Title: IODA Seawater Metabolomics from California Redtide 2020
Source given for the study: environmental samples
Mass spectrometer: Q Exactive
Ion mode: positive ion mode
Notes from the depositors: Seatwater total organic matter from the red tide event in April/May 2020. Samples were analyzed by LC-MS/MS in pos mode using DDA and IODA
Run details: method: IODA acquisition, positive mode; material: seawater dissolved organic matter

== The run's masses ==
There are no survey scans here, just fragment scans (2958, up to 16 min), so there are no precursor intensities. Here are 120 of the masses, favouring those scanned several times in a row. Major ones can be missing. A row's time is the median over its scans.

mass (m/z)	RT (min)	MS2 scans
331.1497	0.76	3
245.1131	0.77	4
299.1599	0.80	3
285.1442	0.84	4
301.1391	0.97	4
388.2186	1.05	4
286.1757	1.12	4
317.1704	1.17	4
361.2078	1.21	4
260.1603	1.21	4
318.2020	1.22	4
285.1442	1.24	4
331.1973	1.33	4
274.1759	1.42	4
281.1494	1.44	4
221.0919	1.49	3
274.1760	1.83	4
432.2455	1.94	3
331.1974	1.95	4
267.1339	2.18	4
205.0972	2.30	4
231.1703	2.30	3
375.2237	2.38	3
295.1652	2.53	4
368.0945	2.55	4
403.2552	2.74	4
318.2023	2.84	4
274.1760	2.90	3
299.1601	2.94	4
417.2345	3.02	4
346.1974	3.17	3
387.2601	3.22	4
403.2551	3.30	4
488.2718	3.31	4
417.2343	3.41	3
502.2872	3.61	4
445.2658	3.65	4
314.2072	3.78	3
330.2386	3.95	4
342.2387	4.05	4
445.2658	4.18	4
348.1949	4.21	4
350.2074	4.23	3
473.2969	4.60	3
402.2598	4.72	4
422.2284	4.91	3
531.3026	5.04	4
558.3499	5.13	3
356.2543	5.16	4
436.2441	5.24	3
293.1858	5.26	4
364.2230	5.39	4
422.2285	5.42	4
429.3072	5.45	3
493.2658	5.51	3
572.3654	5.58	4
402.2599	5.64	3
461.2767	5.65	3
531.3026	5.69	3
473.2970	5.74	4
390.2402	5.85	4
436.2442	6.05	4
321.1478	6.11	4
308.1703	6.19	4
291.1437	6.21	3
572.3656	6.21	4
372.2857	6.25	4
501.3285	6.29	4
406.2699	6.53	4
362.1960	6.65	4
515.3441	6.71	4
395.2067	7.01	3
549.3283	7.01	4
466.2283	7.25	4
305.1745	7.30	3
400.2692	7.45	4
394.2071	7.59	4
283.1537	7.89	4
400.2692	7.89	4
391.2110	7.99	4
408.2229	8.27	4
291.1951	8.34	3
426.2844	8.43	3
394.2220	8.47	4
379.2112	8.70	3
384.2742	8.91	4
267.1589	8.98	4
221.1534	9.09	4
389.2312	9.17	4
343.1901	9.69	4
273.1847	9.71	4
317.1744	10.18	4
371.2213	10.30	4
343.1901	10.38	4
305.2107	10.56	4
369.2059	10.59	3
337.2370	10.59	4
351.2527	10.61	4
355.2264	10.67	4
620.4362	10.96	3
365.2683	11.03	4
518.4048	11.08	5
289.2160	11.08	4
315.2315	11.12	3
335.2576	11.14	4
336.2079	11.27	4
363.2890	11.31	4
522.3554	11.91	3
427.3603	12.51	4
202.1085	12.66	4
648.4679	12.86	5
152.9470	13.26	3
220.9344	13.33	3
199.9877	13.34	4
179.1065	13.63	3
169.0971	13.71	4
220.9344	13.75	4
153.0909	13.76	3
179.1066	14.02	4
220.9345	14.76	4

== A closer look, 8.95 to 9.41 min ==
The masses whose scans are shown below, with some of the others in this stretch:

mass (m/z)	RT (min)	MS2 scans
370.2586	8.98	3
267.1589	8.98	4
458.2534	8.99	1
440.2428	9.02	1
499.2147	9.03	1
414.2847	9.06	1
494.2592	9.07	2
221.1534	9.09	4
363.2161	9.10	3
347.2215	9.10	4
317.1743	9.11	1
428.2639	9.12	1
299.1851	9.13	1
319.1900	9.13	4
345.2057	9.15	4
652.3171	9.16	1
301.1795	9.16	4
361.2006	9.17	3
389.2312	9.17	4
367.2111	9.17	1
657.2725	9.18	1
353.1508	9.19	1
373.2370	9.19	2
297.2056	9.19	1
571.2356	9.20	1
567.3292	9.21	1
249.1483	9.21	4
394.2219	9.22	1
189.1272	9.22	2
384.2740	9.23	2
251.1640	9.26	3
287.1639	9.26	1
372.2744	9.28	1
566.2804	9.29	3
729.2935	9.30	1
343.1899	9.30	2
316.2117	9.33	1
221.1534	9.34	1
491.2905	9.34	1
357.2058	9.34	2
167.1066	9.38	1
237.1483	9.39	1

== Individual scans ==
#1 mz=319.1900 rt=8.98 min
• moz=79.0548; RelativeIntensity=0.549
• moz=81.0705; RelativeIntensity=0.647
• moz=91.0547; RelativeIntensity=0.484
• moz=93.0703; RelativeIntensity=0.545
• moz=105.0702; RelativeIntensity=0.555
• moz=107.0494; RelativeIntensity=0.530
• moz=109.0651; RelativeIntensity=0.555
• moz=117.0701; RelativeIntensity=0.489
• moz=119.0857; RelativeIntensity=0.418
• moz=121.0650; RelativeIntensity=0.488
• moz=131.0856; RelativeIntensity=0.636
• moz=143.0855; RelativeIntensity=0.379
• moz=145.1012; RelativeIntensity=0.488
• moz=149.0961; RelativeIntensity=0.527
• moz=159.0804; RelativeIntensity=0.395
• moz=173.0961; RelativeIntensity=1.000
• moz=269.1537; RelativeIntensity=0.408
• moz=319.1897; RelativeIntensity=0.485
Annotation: Tentatively the lipid FA 18:6;O2 methyl ester (C19H26O4, [M+H]+).
Peak formulas, by exact mass: 79.0548: C6H7+; 81.0705: C6H9+; 91.0547: C7H7+; 93.0703: C7H9+; 105.0702: C8H9+; 107.0494: C7H7O+; 109.0651: C7H9O+; 117.0701: C9H9+; 119.0857: C9H11+; 121.0650: C8H9O+; 131.0856: C10H11+; 143.0855: C11H11+; 145.1012: C11H13+; 149.0961: C10H13O+; 159.0804: C11H11O+; 173.0961: C12H13O+; 269.1537: C18H21O2+; 319.1897: precursor

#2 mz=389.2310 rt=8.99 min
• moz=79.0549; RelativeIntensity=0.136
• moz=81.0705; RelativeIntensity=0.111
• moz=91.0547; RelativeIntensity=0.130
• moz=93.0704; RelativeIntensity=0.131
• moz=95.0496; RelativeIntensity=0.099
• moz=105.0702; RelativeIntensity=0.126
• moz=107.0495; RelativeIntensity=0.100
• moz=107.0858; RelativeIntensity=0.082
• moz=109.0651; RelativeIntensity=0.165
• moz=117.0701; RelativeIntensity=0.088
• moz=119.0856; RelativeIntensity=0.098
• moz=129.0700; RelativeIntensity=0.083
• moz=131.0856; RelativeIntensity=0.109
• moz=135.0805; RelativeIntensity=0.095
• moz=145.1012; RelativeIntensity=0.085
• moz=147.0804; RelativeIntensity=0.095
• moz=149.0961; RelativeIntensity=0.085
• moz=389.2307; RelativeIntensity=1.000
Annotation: Ion formula probably C21H34NaO5+. Another ion of the same compound would help confirm this.
Peak formulas, by exact mass: 79.0549: C6H7+; 81.0705: C6H9+; 91.0547: C7H7+; 93.0704: C7H9+; 95.0496: C6H7O+; 105.0702: C8H9+; 107.0495: C7H7O+; 107.0858: C8H11+; 109.0651: C7H9O+; 117.0701: C9H9+; 119.0856: C9H11+; 129.0700: C10H9+; 131.0856: C10H11+; 135.0805: C9H11O+; 145.1012: C11H13+; 147.0804: C10H11O+; 149.0961: C10H13O+; 389.2307: precursor

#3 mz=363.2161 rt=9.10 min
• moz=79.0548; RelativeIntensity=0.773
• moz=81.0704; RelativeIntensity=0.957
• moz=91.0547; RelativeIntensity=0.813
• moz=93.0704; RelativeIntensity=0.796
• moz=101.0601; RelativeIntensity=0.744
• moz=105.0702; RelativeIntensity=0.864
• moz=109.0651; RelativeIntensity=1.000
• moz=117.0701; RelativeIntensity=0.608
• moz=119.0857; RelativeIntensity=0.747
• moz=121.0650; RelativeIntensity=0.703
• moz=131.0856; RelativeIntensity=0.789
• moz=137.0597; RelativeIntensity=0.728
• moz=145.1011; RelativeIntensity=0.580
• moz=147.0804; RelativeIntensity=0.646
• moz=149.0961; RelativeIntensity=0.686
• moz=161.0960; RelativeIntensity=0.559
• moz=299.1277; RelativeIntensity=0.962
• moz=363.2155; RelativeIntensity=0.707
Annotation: C21H31O5+; most likely C21H30O5 as [M+H]+. No structure assigned.
Peak formulas, by exact mass: 79.0548: C6H7+; 81.0704: C6H9+; 91.0547: C7H7+; 93.0704: C7H9+; 101.0601: C5H9O2+; 105.0702: C8H9+; 109.0651: C7H9O+; 117.0701: C9H9+; 119.0857: C9H11+; 121.0650: C8H9O+; 131.0856: C10H11+; 137.0597: C8H9O2+; 145.1011: C11H13+; 147.0804: C10H11O+; 149.0961: C10H13O+; 161.0960: C11H13O+; 363.2155: precursor

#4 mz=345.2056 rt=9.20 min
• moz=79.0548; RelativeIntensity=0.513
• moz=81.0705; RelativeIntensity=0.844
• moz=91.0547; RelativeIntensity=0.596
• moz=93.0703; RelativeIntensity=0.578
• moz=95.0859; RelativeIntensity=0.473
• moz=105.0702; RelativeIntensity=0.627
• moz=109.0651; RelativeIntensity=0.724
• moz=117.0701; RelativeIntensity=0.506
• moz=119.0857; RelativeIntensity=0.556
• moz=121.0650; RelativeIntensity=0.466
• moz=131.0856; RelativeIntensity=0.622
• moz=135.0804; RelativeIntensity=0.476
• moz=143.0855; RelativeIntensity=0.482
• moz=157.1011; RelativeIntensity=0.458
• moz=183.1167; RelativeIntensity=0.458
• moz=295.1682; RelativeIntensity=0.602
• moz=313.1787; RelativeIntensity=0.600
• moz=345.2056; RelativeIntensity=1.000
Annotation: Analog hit: Plomestane | C#CCC12CCC(=O)C=C1CCC1C3CCC(=O)C3(C)CCC12 | [M+H]+ | delta +34.0055 | +H2O2. 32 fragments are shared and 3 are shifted. Likely C21H28O4, observed as [M+H]+. The scaffold is a hypothesis.
Peak formulas, by exact mass: 79.0548: C6H7+; 81.0705: C6H9+; 91.0547: C7H7+; 93.0703: C7H9+; 95.0859: C7H11+; 105.0702: C8H9+; 109.0651: C7H9O+; 117.0701: C9H9+; 119.0857: C9H11+; 121.0650: C8H9O+; 131.0856: C10H11+; 143.0855: C11H11+; 157.1011: C12H13+; 183.1167: C14H15+; 345.2056: precursor

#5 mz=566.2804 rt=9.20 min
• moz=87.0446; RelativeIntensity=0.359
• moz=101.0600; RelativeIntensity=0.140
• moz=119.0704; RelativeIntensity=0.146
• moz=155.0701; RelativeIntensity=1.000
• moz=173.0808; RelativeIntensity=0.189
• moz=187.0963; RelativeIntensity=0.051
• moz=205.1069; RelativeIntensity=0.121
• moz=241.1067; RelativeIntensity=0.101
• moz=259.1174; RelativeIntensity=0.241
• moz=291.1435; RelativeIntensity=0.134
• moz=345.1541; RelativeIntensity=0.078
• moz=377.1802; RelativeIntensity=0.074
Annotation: C25H44NO13+; most likely C25H40O13 as [M+NH4]+. No structure assigned. Class: Carboxylic acids and derivatives.
Peak formulas, by exact mass: 87.0446: C4H7O2+; 101.0600: C5H9O2+; 119.0704: C5H11O3+; 155.0701: C8H11O3+; 173.0808: C8H13O4+; 187.0963: C9H15O4+; 205.1069: C9H17O5+; 241.1067: C12H17O5+; 259.1174: C12H19O6+; 291.1435: C13H23O7+; 345.1541: C16H25O8+; 377.1802: C17H29O9+
Possible structures for C25H40O13 [M+NH4]+ (probability): COC(=O)CC(C)OC(=O)CC(C)OC(=O)CC(C)OC(=O)CC(C)OC(=O)CC(C)OC(=O)CC(C)O (in silico) 16%; something else 84%

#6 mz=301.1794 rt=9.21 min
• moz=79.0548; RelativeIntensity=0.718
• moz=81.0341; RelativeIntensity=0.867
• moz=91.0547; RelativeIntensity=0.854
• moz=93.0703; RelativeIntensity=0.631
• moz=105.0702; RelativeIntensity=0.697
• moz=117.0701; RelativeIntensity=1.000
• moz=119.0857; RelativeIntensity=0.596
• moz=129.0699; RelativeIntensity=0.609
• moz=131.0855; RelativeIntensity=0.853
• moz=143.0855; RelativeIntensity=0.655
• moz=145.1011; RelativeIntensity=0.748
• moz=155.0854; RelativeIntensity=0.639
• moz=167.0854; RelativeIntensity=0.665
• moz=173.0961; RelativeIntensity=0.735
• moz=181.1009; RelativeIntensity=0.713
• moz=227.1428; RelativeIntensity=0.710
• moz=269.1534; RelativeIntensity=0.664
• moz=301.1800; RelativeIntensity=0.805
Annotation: Ion formula C19H25O3+; adduct and structure open.
Peak formulas, by exact mass: 79.0548: C6H7+; 81.0341: C5H5O+; 91.0547: C7H7+; 93.0703: C7H9+; 105.0702: C8H9+; 117.0701: C9H9+; 119.0857: C9H11+; 129.0699: C10H9+; 131.0855: C10H11+; 143.0855: C11H11+; 145.1011: C11H13+; 155.0854: C12H11+; 167.0854: C13H11+; 173.0961: C12H13O+; 181.1009: C14H13+; 227.1428: C16H19O+ (loss of C3H6O2); 269.1534: C18H21O2+ (loss of CH4O); 301.1800: precursor

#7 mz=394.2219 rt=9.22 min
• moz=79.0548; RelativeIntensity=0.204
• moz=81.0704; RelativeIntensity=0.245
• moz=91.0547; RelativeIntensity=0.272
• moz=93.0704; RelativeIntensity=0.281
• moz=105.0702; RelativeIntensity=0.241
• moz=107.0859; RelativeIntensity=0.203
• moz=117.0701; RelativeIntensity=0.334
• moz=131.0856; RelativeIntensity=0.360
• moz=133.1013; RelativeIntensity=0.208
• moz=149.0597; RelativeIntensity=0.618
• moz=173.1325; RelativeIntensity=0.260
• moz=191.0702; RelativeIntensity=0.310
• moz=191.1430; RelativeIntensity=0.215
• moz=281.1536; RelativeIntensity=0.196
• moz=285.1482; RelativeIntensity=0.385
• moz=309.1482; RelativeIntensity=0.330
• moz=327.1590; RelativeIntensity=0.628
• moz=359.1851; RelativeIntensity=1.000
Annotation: C21H32NO6+; most likely C21H28O6 as [M+NH4]+. No structure assigned.
Peak formulas, by exact mass: 79.0548: C6H7+; 81.0704: C6H9+; 91.0547: C7H7+; 93.0704: C7H9+; 105.0702: C8H9+; 107.0859: C8H11+; 117.0701: C9H9+; 131.0856: C10H11+; 133.1013: C10H13+; 149.0597: C9H9O2+; 173.1325: C13H17+; 191.0702: C11H11O3+; 191.1430: C13H19O+; 281.1536: C19H21O2+; 285.1482: C18H21O3+; 309.1482: C20H21O3+; 327.1590: C20H23O4+; 359.1851: C21H27O5+ (loss of H2O + NH3)

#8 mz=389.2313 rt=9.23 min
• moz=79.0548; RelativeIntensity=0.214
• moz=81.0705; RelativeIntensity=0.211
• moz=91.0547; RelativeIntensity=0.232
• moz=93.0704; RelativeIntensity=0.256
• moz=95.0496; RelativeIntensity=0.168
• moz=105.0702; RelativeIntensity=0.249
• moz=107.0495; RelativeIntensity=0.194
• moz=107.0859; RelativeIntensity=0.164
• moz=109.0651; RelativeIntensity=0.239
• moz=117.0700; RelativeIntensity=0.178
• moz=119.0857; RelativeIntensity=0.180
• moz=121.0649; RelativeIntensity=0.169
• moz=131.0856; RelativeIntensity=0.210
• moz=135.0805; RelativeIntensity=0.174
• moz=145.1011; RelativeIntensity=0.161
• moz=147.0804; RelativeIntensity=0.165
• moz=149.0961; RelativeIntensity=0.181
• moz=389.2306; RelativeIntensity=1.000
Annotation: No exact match. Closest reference: Canrenoic acid, CC12CCC(=O)C=C1C=CC1C2CCC2(C)C1CCC2(O)CCC(=O)O ([M+H]+ 359.2217), shifted by +30.0106 (+CH2O). (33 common, 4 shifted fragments) Ion C23H33O5+, neutral C23H32O5. The link is tentative.
Peak formulas, by exact mass: 79.0548: C6H7+; 81.0705: C6H9+; 91.0547: C7H7+; 93.0704: C7H9+; 95.0496: C6H7O+; 105.0702: C8H9+; 107.0495: C7H7O+; 107.0859: C8H11+; 109.0651: C7H9O+; 117.0700: C9H9+; 119.0857: C9H11+; 121.0649: C8H9O+; 131.0856: C10H11+; 135.0805: C9H11O+; 145.1011: C11H13+; 147.0804: C10H11O+; 149.0961: C10H13O+; 389.2306: precursor

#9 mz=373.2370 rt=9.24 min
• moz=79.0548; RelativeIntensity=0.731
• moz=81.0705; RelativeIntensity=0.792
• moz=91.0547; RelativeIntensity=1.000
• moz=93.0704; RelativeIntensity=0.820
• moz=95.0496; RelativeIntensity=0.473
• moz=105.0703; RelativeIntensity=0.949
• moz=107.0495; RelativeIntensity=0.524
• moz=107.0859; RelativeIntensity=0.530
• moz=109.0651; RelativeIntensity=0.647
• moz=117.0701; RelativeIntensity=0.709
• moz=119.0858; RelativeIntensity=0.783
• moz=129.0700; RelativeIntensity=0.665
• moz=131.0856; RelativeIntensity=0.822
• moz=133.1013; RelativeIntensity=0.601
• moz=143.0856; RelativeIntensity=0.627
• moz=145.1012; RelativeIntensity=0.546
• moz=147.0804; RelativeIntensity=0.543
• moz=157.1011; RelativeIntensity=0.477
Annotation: Level 3: C23H32O4 | [M+H]+ | Prorenoate or isomer | CC12CCC(=O)C=C1C1CC1C1C2CCC2(C)C1CCC2(O)CCC(=O)O.
Peak formulas, by exact mass: 79.0548: C6H7+; 81.0705: C6H9+; 91.0547: C7H7+; 93.0704: C7H9+; 105.0703: C8H9+; 107.0859: C8H11+; 109.0651: C7H9O+; 117.0701: C9H9+; 119.0858: C9H11+; 129.0700: C10H9+; 131.0856: C10H11+; 133.1013: C10H13+; 143.0856: C11H11+; 145.1012: C11H13+; 157.1011: C12H13+

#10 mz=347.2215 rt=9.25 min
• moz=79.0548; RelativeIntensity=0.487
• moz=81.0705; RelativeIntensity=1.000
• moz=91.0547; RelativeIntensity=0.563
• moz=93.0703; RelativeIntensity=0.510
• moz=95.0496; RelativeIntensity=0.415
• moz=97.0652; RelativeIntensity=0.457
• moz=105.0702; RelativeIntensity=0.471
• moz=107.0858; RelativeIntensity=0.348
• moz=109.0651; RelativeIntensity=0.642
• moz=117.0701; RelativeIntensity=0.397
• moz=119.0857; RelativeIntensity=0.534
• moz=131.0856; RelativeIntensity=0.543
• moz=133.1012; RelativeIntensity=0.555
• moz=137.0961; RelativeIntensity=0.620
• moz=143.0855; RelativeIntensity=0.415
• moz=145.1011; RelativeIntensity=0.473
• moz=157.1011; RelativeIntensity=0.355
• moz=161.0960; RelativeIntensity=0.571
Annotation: C21H31O4+; most likely C21H30O4 as [M+H]+. No structure assigned.
Peak formulas, by exact mass: 79.0548: C6H7+; 81.0705: C6H9+; 91.0547: C7H7+; 93.0703: C7H9+; 95.0496: C6H7O+; 97.0652: C6H9O+; 105.0702: C8H9+; 107.0858: C8H11+; 109.0651: C7H9O+; 117.0701: C9H9+; 119.0857: C9H11+; 131.0856: C10H11+; 133.1012: C10H13+; 137.0961: C9H13O+; 143.0855: C11H11+; 145.1011: C11H13+; 157.1011: C12H13+; 161.0960: C11H13O+

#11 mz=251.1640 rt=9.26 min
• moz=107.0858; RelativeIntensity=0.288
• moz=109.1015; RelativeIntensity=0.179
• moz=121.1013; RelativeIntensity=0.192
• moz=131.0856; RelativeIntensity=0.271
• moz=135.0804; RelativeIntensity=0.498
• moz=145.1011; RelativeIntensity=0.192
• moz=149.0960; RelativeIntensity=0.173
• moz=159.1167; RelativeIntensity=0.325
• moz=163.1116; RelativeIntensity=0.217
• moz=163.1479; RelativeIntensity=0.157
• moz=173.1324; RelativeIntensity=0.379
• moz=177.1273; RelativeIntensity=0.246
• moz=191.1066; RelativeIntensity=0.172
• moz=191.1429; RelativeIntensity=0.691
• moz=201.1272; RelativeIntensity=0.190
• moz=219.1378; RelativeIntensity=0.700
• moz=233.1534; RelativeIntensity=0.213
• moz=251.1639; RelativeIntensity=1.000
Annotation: C15H23O3+; most likely C15H22O3 as [M+H]+. No structure assigned.
Peak formulas, by exact mass: 107.0858: C8H11+; 109.1015: C8H13+; 121.1013: C9H13+; 131.0856: C10H11+; 135.0804: C9H11O+; 145.1011: C11H13+; 149.0960: C10H13O+; 159.1167: C12H15+ (loss of C3H8O3); 163.1116: C11H15O+ (loss of C4H8O2); 163.1479: C12H19+ (loss of C3H4O3); 173.1324: C13H17+ (loss of C2H6O3); 177.1273: C12H17O+ (loss of C3H6O2); 191.1066: C12H15O2+ (loss of C3H8O); 191.1429: C13H19O+ (loss of C2H4O2); 201.1272: C14H17O+; 219.1378: C14H19O2+ (loss of CH4O); 233.1534: C15H21O2+ (loss of H2O); 251.1639: precursor

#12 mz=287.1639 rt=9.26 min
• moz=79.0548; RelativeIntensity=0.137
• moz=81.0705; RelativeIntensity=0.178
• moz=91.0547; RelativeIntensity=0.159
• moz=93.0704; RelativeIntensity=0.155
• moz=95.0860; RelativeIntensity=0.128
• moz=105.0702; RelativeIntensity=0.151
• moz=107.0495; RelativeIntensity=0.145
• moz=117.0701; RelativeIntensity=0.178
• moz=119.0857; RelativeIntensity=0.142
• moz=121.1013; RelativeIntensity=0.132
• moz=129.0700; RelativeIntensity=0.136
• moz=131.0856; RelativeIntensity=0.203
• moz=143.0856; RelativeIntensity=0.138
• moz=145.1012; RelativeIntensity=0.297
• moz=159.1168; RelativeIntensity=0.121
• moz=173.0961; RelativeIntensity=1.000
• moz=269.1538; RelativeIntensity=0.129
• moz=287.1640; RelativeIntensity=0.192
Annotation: Ion formula C18H23O3+; adduct and structure open.
Peak formulas, by exact mass: 79.0548: C6H7+; 81.0705: C6H9+; 91.0547: C7H7+; 93.0704: C7H9+; 95.0860: C7H11+; 105.0702: C8H9+; 107.0495: C7H7O+; 117.0701: C9H9+; 119.0857: C9H11+; 121.1013: C9H13+; 129.0700: C10H9+; 131.0856: C10H11+; 143.0856: C11H11+; 145.1012: C11H13+; 159.1168: C12H15+; 173.0961: C12H13O+; 269.1538: C18H21O2+ (loss of H2O); 287.1640: precursor

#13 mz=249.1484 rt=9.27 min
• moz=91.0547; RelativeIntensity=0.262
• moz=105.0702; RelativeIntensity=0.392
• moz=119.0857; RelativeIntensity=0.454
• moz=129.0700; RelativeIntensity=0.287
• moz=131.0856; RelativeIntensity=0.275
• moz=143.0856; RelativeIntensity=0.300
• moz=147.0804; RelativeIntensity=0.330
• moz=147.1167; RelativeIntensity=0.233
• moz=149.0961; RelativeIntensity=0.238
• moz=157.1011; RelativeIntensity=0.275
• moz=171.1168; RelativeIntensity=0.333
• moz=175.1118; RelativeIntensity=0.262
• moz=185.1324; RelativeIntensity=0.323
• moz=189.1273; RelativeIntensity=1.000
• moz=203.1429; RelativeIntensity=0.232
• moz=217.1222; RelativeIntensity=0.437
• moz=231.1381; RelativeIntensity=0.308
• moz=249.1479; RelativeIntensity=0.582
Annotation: Ion formula C15H21O3+; adduct and structure open.
Peak formulas, by exact mass: 91.0547: C7H7+; 105.0702: C8H9+; 119.0857: C9H11+; 129.0700: C10H9+; 131.0856: C10H11+; 143.0856: C11H11+; 147.0804: C10H11O+; 147.1167: C11H15+; 149.0961: C10H13O+; 157.1011: C12H13+ (loss of C3H8O3); 171.1168: C13H15+ (loss of C2H6O3); 175.1118: C12H15O+ (loss of C3H6O2); 185.1324: C14H17+ (loss of CH2O2 + H2O); 189.1273: C13H17O+ (loss of C2H4O2); 203.1429: C14H19O+ (loss of CH2O2); 217.1222: C14H17O2+ (loss of CH4O); 231.1381: C15H19O2+ (loss of H2O); 249.1479: precursor

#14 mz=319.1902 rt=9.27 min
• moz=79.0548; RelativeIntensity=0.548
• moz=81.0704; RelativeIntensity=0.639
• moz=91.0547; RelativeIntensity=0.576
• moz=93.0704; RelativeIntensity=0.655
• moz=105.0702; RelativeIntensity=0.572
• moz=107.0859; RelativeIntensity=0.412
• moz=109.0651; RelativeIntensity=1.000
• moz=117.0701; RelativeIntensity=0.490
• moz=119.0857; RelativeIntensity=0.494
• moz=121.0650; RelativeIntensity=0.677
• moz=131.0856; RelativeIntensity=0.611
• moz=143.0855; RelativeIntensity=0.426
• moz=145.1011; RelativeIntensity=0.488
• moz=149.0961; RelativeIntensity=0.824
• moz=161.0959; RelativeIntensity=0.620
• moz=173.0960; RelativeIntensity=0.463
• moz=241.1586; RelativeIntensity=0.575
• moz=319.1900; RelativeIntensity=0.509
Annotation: C19H27O4+; most likely C19H26O4 as [M+H]+. No structure assigned.
Peak formulas, by exact mass: 79.0548: C6H7+; 81.0704: C6H9+; 91.0547: C7H7+; 93.0704: C7H9+; 105.0702: C8H9+; 107.0859: C8H11+; 109.0651: C7H9O+; 117.0701: C9H9+; 119.0857: C9H11+; 121.0650: C8H9O+; 131.0856: C10H11+; 143.0855: C11H11+; 145.1011: C11H13+; 149.0961: C10H13O+; 161.0959: C11H13O+; 173.0960: C12H13O+; 241.1586: C17H21O+ (loss of C2H6O3); 319.1900: precursor

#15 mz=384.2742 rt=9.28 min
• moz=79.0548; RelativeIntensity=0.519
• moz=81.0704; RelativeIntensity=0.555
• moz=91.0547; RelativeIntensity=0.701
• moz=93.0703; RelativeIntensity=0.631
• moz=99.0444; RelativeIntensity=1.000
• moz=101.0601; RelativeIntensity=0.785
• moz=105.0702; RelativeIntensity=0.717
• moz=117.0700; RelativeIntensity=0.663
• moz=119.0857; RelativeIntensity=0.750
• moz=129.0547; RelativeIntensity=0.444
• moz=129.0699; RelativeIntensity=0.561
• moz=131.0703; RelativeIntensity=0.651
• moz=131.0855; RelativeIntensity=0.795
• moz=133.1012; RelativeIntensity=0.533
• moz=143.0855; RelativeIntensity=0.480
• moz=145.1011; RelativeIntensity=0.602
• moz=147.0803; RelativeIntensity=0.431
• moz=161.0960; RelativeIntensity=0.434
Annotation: Ion formula C21H38NO5+; adduct and structure open.
Peak formulas, by exact mass: 79.0548: C6H7+; 81.0704: C6H9+; 91.0547: C7H7+; 93.0703: C7H9+; 99.0444: C5H7O2+; 101.0601: C5H9O2+; 105.0702: C8H9+; 117.0700: C9H9+; 119.0857: C9H11+; 129.0547: C6H9O3+; 129.0699: C10H9+; 131.0703: C6H11O3+; 131.0855: C10H11+; 133.1012: C10H13+; 143.0855: C11H11+; 145.1011: C11H13+; 147.0803: C10H11O+; 161.0960: C11H13O+

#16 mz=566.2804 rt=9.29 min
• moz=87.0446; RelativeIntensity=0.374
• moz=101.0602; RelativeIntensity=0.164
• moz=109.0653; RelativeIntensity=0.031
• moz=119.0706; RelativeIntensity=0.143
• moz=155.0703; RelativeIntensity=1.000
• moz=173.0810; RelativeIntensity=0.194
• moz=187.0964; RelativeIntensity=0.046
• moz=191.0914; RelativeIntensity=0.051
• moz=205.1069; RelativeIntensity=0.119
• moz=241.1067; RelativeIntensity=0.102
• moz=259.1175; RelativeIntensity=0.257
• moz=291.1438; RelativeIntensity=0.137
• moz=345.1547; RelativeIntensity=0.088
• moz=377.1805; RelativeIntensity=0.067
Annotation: C25H44NO13+; most likely C25H40O13 as [M+NH4]+. No structure assigned.
Peak formulas, by exact mass: 87.0446: C4H7O2+; 101.0602: C5H9O2+; 119.0706: C5H11O3+; 155.0703: C8H11O3+; 173.0810: C8H13O4+; 187.0964: C9H15O4+; 191.0914: C8H15O5+; 205.1069: C9H17O5+; 241.1067: C12H17O5+; 259.1175: C12H19O6+; 291.1438: C13H23O7+; 345.1547: C16H25O8+; 377.1805: C17H29O9+
Possible structures for C25H40O13 [M+NH4]+ (probability): COC(=O)CC(C)OC(=O)CC(C)OC(=O)CC(C)OC(=O)CC(C)OC(=O)CC(C)OC(=O)CC(C)O (in silico) 16%; something else 84%

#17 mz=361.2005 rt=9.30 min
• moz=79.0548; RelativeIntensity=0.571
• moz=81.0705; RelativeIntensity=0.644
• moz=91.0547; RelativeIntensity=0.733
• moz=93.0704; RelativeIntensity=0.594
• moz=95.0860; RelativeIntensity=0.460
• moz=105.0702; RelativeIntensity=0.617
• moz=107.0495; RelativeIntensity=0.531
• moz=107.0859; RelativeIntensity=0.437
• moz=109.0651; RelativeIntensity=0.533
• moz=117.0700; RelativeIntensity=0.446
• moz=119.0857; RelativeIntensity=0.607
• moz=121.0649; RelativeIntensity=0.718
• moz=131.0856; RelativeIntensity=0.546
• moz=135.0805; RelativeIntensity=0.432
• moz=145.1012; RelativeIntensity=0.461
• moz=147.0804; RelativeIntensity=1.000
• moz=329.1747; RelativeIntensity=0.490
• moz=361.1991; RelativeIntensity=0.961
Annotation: C21H28O5, [M+H]+: Cortisone or an isomer (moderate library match). CC12CCC(=O)C=C1CCC1C2C(=O)CC2(C)C1CCC2(O)C(=O)CO.
Peak formulas, by exact mass: 79.0548: C6H7+; 81.0705: C6H9+; 91.0547: C7H7+; 93.0704: C7H9+; 95.0860: C7H11+; 105.0702: C8H9+; 107.0495: C7H7O+; 107.0859: C8H11+; 109.0651: C7H9O+; 117.0700: C9H9+; 119.0857: C9H11+; 121.0649: C8H9O+; 131.0856: C10H11+; 135.0805: C9H11O+; 145.1012: C11H13+; 147.0804: C10H11O+; 361.1991: precursor

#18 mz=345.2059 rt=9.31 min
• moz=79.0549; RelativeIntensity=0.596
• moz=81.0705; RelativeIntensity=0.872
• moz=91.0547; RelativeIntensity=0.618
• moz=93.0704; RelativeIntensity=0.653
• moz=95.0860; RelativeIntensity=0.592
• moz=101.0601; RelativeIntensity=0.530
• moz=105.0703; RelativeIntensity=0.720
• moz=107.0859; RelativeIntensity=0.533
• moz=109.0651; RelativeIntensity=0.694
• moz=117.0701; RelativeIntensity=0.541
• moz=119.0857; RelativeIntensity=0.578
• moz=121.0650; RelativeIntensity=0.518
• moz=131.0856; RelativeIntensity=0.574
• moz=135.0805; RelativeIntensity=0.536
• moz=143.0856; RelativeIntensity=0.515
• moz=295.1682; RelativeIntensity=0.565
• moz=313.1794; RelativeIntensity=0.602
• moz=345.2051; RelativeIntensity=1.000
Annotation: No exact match. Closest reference: Plomestane, C#CCC12CCC(=O)C=C1CCC1C3CCC(=O)C3(C)CCC12 ([M+H]+ 311.2006), shifted by +34.0055 (+H2O2). 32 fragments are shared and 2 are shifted. Likely C21H28O4, observed as [M+H]+. The formula is firmer than the structure.
Peak formulas, by exact mass: 79.0549: C6H7+; 81.0705: C6H9+; 91.0547: C7H7+; 93.0704: C7H9+; 95.0860: C7H11+; 101.0601: C5H9O2+; 105.0703: C8H9+; 107.0859: C8H11+; 109.0651: C7H9O+; 117.0701: C9H9+; 119.0857: C9H11+; 121.0650: C8H9O+; 131.0856: C10H11+; 143.0856: C11H11+; 345.2051: precursor

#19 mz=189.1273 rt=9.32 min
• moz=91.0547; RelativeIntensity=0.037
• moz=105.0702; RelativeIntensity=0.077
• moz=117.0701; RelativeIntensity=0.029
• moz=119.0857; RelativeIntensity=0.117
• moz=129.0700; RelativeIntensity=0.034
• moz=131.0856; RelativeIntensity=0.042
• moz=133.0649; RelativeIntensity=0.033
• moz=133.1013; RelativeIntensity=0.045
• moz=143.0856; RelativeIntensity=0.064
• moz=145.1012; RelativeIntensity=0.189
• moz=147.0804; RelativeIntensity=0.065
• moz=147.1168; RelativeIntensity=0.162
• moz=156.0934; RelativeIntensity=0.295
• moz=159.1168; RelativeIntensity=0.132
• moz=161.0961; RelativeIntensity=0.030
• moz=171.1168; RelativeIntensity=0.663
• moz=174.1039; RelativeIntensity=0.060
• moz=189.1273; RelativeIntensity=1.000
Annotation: Ion formula C13H17O+; adduct and structure open.
Peak formulas, by exact mass: 91.0547: C7H7+ (loss of C6H10O); 105.0702: C8H9+ (loss of C5H8O); 117.0701: C9H9+ (loss of C4H8O); 119.0857: C9H11+ (loss of C4H6O); 129.0700: C10H9+ (loss of C3H8O); 131.0856: C10H11+ (loss of C3H6O); 133.0649: C9H9O+ (loss of C4H8); 133.1013: C10H13+ (loss of C3H4O); 143.0856: C11H11+ (loss of C2H6O); 145.1012: C11H13+ (loss of C2H4O); 147.0804: C10H11O+ (loss of C3H6); 147.1168: C11H15+ (loss of C2H2O); 156.0934: C12H12+•; 159.1168: C12H15+ (loss of CH2O); 161.0961: C11H13O+ (loss of C2H4); 171.1168: C13H15+ (loss of H2O); 189.1273: precursor

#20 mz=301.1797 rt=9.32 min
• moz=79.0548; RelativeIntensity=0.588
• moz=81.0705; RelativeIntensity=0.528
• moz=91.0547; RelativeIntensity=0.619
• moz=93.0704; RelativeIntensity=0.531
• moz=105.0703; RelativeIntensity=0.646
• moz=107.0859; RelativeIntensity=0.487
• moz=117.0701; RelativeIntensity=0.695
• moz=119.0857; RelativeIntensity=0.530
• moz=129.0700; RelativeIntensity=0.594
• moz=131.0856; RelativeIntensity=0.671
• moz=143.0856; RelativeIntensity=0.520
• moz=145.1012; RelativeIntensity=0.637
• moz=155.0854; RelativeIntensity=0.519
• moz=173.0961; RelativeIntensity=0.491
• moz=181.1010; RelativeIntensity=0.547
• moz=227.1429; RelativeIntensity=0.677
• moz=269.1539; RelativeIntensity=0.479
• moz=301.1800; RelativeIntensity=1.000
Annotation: Ion formula C19H25O3+; adduct and structure open.
Peak formulas, by exact mass: 79.0548: C6H7+; 81.0705: C6H9+; 91.0547: C7H7+; 93.0704: C7H9+; 105.0703: C8H9+; 107.0859: C8H11+; 117.0701: C9H9+; 119.0857: C9H11+; 129.0700: C10H9+; 131.0856: C10H11+; 143.0856: C11H11+; 145.1012: C11H13+; 155.0854: C12H11+; 173.0961: C12H13O+; 181.1010: C14H13+; 227.1429: C16H19O+ (loss of C3H6O2); 269.1539: C18H21O2+ (loss of CH4O); 301.1800: precursor

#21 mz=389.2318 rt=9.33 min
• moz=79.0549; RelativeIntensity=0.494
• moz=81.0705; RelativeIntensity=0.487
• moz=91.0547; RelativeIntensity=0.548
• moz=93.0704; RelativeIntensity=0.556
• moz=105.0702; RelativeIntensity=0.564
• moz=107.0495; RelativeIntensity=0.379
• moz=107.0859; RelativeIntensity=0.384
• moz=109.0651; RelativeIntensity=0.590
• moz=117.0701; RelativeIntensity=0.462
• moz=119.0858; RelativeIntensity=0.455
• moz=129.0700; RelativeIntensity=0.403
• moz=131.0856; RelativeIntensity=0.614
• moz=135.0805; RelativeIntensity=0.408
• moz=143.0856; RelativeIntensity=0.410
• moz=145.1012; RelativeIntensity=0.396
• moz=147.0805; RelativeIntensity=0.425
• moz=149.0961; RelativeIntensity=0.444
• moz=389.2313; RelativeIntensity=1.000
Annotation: Level 3: related to the [M+H]+ ion of Canrenoic acid, CC12CCC(=O)C=C1C=CC1C2CCC2(C)C1CCC2(O)CCC(=O)O, with +CH2O (+30.0106 Da). (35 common, 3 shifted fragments) So [M+H]+ of C23H32O5. Treat the relationship as a lead only.
Peak formulas, by exact mass: 79.0549: C6H7+; 81.0705: C6H9+; 91.0547: C7H7+; 93.0704: C7H9+; 105.0702: C8H9+; 107.0495: C7H7O+; 107.0859: C8H11+; 109.0651: C7H9O+; 117.0701: C9H9+; 119.0858: C9H11+; 129.0700: C10H9+; 131.0856: C10H11+; 135.0805: C9H11O+; 143.0856: C11H11+; 145.1012: C11H13+; 147.0805: C10H11O+; 149.0961: C10H13O+; 389.2313: precursor

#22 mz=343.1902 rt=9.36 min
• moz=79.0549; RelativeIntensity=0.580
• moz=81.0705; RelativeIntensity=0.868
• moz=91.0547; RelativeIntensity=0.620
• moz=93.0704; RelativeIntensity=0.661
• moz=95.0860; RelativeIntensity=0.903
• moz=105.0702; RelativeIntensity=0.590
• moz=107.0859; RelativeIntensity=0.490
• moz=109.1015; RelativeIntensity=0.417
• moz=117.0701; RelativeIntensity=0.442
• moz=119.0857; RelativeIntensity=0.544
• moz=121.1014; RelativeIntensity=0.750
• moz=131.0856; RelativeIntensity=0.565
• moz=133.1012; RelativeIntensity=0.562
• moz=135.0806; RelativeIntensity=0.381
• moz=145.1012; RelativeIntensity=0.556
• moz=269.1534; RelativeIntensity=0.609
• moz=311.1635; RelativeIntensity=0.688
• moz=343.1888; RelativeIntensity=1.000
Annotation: Ion formula C21H27O4+; adduct and structure open.
Peak formulas, by exact mass: 79.0549: C6H7+; 81.0705: C6H9+; 91.0547: C7H7+; 93.0704: C7H9+; 95.0860: C7H11+; 105.0702: C8H9+; 107.0859: C8H11+; 109.1015: C8H13+; 117.0701: C9H9+; 119.0857: C9H11+; 121.1014: C9H13+; 131.0856: C10H11+; 133.1012: C10H13+; 135.0806: C9H11O+; 145.1012: C11H13+; 269.1534: C18H21O2+ (loss of C3H6O2); 343.1888: precursor

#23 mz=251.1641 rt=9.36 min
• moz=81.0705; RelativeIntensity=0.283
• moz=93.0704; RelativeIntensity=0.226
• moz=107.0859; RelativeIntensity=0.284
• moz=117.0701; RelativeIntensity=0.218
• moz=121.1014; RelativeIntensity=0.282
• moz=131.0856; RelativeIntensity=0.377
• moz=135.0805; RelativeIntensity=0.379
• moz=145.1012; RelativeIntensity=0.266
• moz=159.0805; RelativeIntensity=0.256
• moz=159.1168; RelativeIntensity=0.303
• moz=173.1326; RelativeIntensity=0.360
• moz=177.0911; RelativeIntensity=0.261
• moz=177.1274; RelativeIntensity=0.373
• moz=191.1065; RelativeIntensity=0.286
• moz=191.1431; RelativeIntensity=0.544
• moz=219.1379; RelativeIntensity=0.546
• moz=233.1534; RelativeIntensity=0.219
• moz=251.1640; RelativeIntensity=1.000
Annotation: Level 4: C15H22O3 | [M+H]+.
Peak formulas, by exact mass: 81.0705: C6H9+; 93.0704: C7H9+; 107.0859: C8H11+; 117.0701: C9H9+; 121.1014: C9H13+; 131.0856: C10H11+; 135.0805: C9H11O+; 145.1012: C11H13+; 159.1168: C12H15+ (loss of C3H8O3); 173.1326: C13H17+ (loss of C2H6O3); 177.0911: C11H13O2+ (loss of C4H10O); 177.1274: C12H17O+ (loss of C3H6O2); 191.1065: C12H15O2+ (loss of C3H8O); 191.1431: C13H19O+ (loss of C2H4O2); 219.1379: C14H19O2+ (loss of CH4O); 233.1534: C15H21O2+ (loss of H2O); 251.1640: precursor

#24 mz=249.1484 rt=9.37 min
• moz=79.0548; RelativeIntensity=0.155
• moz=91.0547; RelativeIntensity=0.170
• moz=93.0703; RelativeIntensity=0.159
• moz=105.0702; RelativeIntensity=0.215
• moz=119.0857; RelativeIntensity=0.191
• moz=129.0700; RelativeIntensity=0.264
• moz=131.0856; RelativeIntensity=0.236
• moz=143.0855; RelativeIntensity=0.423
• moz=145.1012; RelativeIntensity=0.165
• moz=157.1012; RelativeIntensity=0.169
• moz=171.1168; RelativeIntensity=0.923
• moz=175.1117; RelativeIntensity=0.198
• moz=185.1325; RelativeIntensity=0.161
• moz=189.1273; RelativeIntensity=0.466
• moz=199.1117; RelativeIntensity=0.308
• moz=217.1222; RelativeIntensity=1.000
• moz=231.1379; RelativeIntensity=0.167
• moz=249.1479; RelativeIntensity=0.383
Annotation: Ion formula C15H21O3+; adduct and structure open.
Peak formulas, by exact mass: 79.0548: C6H7+; 91.0547: C7H7+; 93.0703: C7H9+; 105.0702: C8H9+; 119.0857: C9H11+; 129.0700: C10H9+; 131.0856: C10H11+; 143.0855: C11H11+; 145.1012: C11H13+; 157.1012: C12H13+ (loss of C3H8O3); 171.1168: C13H15+ (loss of C2H6O3); 175.1117: C12H15O+ (loss of C3H6O2); 185.1325: C14H17+ (loss of CH2O2 + H2O); 189.1273: C13H17O+ (loss of C2H4O2); 199.1117: C14H15O+; 217.1222: C14H17O2+ (loss of CH4O); 231.1379: C15H19O2+ (loss of H2O); 249.1479: precursor

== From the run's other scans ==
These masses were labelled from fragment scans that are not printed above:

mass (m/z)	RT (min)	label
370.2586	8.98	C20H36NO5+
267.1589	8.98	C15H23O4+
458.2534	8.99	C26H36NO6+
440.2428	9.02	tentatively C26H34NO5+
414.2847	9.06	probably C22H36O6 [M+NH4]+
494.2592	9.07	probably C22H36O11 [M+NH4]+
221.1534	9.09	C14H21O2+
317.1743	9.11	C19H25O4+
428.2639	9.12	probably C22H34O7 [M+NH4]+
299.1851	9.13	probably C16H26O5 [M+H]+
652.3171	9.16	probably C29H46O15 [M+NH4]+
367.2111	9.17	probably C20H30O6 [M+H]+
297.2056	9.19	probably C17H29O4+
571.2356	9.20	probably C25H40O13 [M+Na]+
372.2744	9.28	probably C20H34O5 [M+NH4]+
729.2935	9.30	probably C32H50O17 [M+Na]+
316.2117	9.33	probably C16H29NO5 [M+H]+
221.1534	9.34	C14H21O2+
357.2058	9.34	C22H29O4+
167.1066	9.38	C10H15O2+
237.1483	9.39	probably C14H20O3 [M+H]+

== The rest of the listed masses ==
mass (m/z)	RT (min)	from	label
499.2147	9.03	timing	probably [M+Na]+ of the molecule that gives 494.2592 (C22H36O11)
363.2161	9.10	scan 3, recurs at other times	probably C21H30O5 [M+H]+ (perhaps background, or a peak's tail)
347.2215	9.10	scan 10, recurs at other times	probably C21H30O4 [M+H]+ (perhaps background, or a peak's tail)
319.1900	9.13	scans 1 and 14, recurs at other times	tentatively FA 18:6;O2 methyl ester, C19H26O4 [M+H]+ (perhaps background, or a peak's tail)
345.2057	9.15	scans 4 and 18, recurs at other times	probably C21H28O4 [M+H]+ (perhaps background, or a peak's tail)
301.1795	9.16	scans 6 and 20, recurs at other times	C19H25O3+ (perhaps background, or a peak's tail)
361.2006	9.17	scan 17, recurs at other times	tentatively Cortisone or an isomer, C21H28O5 [M+H]+ (perhaps background, or a peak's tail)
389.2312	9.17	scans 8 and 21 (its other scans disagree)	probably C23H32O5 [M+H]+
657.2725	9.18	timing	probably [M+Na]+ of the molecule that gives 652.3171 (C29H46O15)
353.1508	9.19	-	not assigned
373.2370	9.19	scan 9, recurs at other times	tentatively Prorenoate or an isomer, C23H32O4 [M+H]+ (perhaps background, or a peak's tail)
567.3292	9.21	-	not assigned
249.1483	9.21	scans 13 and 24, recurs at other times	C15H21O3+ (perhaps background, or a peak's tail)
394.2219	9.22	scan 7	probably C21H28O6 [M+NH4]+
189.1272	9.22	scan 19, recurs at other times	C13H17O+ (perhaps background, or a peak's tail)
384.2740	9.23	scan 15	C21H38NO5+
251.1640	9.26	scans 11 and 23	probably C15H22O3 [M+H]+
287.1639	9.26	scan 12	C18H23O3+
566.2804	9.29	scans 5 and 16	probably C25H40O13 [M+NH4]+
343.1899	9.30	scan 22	C21H27O4+
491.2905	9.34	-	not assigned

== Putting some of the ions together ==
- At 9.07 min, 2 masses probably come from one molecule, C22H36O11: 494.2592 [M+NH4]+ and 499.2147 [M+Na]+.
- At 9.16 min, 2 masses probably come from one molecule, C29H46O15: 652.3171 [M+NH4]+ and 657.2725 [M+Na]+.